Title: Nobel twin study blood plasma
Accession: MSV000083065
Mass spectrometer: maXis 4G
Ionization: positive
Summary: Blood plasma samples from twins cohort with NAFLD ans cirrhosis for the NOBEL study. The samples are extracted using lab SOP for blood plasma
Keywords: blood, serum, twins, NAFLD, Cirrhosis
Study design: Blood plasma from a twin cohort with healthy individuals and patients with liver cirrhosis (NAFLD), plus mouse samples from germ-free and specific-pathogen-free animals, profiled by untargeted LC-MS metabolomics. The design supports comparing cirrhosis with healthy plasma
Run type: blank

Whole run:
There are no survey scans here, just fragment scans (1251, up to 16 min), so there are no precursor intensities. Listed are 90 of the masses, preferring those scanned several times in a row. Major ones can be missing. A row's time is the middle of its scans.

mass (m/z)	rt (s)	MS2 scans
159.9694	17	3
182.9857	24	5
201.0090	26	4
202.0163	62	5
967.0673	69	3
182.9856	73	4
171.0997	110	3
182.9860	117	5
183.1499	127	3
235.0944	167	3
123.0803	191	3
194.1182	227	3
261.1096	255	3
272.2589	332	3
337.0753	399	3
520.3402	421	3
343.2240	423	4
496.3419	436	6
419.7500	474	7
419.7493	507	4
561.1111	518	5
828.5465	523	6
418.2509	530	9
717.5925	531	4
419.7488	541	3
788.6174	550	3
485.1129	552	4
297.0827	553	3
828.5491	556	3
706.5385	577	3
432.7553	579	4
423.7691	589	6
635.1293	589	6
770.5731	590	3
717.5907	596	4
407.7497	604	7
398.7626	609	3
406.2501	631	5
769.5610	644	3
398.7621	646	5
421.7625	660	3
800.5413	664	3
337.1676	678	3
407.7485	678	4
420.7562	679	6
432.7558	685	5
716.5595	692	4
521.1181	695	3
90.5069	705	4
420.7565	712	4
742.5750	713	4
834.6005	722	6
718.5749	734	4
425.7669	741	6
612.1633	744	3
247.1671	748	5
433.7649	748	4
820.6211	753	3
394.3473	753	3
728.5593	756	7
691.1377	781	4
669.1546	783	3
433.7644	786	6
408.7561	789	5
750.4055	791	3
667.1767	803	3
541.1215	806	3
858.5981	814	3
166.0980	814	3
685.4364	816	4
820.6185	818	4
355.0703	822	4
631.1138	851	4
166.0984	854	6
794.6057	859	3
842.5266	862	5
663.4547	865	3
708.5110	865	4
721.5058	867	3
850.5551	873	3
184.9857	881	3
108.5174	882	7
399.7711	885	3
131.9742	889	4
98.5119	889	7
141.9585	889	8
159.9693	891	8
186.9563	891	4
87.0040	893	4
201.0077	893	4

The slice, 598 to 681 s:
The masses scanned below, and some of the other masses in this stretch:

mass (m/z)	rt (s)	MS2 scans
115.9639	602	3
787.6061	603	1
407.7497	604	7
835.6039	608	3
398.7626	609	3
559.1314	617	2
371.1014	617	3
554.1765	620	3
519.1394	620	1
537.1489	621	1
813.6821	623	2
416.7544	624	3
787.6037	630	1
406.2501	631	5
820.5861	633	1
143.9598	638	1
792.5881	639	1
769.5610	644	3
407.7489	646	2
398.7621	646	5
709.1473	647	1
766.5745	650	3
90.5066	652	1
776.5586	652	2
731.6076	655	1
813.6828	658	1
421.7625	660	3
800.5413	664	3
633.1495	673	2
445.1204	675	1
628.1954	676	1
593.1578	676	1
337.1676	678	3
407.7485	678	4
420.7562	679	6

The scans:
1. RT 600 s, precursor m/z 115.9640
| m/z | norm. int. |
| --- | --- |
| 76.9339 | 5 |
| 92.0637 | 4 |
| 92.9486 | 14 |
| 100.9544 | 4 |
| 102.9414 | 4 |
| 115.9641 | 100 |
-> Reads as inorganic or metal-containing ion.

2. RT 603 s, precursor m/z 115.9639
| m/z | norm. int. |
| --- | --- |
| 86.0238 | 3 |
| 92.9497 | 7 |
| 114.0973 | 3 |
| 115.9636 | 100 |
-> Reads as inorganic or metal-containing ion. A better scan would help confirm this.

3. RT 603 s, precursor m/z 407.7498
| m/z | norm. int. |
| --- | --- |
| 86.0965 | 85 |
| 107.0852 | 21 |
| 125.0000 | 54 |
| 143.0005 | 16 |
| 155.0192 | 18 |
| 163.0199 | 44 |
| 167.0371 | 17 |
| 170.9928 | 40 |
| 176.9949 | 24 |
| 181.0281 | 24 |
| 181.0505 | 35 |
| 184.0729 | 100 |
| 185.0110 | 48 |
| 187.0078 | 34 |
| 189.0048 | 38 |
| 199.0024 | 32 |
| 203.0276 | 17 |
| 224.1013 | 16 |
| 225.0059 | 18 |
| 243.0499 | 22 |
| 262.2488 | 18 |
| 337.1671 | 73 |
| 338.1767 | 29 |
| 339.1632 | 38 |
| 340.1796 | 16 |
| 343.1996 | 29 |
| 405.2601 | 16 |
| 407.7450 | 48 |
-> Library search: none. No formula scored well.

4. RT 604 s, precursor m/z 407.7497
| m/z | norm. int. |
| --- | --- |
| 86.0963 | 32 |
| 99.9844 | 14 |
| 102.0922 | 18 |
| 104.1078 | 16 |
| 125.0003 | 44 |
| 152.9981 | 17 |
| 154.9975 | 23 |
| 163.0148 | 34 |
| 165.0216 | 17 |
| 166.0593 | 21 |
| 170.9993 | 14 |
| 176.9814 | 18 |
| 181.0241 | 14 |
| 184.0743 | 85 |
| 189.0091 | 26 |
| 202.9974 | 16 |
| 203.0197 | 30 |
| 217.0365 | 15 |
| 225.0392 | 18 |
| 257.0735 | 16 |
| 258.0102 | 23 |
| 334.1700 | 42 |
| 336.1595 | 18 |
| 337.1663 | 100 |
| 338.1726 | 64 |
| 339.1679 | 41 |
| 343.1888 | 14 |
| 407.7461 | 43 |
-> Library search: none. No formula scored well.

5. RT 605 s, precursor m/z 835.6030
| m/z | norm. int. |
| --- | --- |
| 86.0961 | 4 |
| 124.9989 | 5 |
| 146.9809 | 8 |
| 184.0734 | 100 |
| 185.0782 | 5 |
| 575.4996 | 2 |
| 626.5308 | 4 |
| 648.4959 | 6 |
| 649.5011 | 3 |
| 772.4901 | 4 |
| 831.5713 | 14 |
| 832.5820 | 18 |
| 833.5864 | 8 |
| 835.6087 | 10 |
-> Likely the lipid PC 40:6 (C48H84NO8P, [M+H]+). The selected precursor is its M+1 isotope peak.

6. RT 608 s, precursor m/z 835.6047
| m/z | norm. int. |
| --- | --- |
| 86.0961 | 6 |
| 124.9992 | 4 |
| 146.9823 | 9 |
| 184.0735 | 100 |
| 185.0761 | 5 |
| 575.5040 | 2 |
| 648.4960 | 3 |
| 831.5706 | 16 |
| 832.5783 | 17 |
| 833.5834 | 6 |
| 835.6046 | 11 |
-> Likely the lipid PC 40:6 (C48H84NO8P, [M+H]+). The selected precursor is its M+1 isotope peak.

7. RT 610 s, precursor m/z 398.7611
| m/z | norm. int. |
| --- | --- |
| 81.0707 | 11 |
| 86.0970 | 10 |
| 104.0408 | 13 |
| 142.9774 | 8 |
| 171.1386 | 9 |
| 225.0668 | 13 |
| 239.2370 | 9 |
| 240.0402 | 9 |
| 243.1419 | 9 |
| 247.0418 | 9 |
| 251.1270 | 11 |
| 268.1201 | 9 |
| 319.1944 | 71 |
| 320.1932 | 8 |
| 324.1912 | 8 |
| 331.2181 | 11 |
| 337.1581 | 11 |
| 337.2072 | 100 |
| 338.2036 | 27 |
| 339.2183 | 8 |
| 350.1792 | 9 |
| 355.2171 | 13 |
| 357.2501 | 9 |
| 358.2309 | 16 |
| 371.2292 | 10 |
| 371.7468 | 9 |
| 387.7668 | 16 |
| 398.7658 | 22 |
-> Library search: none. No formula scored well.

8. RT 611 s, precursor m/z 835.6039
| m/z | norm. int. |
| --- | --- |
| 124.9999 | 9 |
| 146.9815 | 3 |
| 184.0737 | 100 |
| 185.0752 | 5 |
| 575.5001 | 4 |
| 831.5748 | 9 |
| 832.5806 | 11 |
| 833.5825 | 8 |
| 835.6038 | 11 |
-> Likely the lipid PC 40:6 (C48H84NO8P, [M+H]+). The selected precursor is its M+1 isotope peak.

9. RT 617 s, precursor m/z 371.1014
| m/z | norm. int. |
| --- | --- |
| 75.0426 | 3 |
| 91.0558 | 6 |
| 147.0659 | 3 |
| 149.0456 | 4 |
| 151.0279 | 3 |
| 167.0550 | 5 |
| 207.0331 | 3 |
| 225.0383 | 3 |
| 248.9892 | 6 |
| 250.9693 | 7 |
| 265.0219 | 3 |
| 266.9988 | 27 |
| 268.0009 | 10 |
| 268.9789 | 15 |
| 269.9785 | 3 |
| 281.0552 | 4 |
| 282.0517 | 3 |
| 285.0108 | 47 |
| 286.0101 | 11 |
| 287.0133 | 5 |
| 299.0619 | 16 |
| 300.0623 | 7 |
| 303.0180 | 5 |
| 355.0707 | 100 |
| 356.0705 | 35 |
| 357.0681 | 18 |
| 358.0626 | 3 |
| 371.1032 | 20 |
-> Reads as siloxane background ion.

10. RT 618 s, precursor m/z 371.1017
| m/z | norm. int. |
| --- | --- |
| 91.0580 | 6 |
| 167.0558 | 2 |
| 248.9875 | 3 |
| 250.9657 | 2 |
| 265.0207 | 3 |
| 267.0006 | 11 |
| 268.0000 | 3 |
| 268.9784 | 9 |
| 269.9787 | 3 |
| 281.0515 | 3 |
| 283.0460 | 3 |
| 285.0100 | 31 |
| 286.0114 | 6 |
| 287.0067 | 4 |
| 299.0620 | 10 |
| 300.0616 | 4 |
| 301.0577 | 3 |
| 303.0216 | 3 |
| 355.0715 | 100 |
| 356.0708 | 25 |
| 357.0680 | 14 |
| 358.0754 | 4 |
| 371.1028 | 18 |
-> Reads as siloxane background ion.

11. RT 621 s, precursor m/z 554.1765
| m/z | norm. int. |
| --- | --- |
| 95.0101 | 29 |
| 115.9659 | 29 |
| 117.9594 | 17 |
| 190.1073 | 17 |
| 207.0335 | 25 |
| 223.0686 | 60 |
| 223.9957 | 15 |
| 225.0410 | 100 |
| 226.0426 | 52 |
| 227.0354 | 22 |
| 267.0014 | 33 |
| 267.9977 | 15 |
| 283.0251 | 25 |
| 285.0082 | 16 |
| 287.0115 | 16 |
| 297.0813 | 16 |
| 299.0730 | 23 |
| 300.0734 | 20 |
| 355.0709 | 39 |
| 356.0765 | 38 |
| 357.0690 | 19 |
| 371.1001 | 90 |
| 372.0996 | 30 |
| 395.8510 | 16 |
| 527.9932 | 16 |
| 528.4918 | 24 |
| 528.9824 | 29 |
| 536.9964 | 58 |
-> Reads as siloxane background ion. A better scan would help confirm this.

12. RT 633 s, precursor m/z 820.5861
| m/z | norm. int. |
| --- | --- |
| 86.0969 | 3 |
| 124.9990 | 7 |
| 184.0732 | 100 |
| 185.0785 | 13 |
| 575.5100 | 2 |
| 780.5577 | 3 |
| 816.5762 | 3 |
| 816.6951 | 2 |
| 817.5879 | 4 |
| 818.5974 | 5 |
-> Composition C47H83NO8P+; not identified further. Class: Glycerophospholipids.
Peak assignments:
  m/z 124.9990 C2H6O4P+

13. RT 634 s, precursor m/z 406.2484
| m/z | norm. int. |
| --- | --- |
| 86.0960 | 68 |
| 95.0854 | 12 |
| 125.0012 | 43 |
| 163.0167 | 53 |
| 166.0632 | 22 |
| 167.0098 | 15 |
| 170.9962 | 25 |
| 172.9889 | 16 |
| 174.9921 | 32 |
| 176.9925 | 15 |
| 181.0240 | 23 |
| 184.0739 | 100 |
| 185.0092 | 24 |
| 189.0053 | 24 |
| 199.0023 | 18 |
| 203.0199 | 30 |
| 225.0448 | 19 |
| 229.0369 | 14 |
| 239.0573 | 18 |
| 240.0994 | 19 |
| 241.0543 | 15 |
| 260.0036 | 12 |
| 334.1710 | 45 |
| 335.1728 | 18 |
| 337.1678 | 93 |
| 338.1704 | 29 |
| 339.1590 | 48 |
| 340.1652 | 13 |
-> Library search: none. No formula scored well.

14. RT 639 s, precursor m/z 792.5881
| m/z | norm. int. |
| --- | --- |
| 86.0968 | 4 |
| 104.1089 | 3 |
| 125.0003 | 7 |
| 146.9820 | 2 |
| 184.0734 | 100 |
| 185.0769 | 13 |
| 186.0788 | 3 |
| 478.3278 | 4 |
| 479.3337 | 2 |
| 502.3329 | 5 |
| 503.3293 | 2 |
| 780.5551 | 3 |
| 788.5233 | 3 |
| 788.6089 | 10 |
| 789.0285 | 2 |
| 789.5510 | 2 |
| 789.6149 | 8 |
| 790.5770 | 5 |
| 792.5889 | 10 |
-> C46H83NO7P+; most likely C46H82NO7P as [M+H]+. No structure assigned. Class: Glycerophospholipids. A better scan would help confirm this.
Peak assignments:
  m/z 792.5889 precursor
  m/z 125.0003 C2H6O4P+
  m/z 86.0968 C5H12N+

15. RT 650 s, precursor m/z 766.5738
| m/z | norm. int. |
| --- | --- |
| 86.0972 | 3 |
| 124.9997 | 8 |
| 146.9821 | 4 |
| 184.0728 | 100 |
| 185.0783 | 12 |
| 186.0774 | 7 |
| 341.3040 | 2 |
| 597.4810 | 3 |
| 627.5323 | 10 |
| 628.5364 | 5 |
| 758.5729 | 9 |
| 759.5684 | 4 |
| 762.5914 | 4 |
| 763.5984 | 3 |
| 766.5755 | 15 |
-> Tentative composition C44H81NO7P+.
Peak assignments:
  m/z 766.5755 precursor
  m/z 627.5323 C41H71O4+
  m/z 124.9997 C2H6O4P+

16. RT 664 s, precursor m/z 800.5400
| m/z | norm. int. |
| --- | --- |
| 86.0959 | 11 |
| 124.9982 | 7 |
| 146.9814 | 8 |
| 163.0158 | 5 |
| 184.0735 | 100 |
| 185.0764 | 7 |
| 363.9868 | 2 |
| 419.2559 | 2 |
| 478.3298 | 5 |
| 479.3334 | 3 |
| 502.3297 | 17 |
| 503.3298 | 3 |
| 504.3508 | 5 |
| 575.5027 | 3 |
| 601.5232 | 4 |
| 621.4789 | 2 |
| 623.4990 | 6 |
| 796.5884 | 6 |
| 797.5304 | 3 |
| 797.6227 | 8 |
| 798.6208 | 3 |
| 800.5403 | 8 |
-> Tentative composition C43H79NO10P+.
Peak assignments:
  m/z 800.5403 precursor
  m/z 623.4990 C34H72O7P+
  m/z 502.3297 C26H49NO6P+
  m/z 478.3298 C24H49NO6P+
  m/z 163.0158 C5H8O4P+
  m/z 86.0959 C5H12N+

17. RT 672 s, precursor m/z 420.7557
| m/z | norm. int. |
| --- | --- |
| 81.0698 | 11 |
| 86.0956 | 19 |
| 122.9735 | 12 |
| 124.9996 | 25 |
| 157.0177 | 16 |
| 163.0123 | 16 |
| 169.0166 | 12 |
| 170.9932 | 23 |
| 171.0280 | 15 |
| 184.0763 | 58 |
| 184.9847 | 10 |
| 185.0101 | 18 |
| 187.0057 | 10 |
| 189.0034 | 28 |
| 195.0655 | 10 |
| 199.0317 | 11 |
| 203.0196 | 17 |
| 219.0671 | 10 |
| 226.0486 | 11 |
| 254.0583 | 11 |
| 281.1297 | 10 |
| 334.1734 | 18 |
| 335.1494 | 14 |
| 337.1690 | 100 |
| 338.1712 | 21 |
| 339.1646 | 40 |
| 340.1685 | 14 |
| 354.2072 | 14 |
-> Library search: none. No formula scored well.

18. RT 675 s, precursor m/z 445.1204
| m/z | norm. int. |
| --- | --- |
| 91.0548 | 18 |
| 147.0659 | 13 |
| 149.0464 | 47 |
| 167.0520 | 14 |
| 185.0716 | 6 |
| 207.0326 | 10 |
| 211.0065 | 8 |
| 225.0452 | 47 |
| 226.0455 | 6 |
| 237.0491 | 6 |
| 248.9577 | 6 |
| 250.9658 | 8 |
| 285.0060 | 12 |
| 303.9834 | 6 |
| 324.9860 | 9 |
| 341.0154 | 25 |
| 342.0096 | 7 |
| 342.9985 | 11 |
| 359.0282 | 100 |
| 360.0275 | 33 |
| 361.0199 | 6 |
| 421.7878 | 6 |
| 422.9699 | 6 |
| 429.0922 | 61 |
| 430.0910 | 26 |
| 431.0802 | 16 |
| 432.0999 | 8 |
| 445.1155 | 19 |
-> Reads as siloxane background ion.

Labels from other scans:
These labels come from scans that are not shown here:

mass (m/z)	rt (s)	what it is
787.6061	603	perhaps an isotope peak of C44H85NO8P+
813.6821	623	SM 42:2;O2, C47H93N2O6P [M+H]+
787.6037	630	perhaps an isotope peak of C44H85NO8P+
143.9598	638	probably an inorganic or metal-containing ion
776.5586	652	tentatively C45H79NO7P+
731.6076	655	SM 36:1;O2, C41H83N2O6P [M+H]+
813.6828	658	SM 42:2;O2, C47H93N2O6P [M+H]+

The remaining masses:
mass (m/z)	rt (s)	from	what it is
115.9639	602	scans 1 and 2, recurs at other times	probably an inorganic or metal-containing ion (perhaps background, or a peak's tail)
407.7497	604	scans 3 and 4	unknown
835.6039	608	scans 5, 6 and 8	perhaps an isotope peak of C48H85NO8P+
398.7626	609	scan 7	unknown
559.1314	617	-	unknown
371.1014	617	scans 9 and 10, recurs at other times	probably a siloxane background ion (perhaps background, or a peak's tail)
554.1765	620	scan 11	probably a siloxane background ion
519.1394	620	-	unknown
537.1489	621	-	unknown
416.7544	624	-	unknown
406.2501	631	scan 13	unknown
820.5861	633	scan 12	C47H83NO8P+
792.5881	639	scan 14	probably C46H82NO7P [M+H]+
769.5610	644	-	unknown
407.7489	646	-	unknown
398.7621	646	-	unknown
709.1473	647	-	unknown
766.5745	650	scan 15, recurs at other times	tentatively C44H81NO7P+ (perhaps background, or a peak's tail)
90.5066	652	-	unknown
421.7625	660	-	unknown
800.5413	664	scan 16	tentatively C43H79NO10P+
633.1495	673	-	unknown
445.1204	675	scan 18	probably a siloxane background ion
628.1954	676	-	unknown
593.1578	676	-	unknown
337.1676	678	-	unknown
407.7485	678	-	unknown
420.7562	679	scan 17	unknown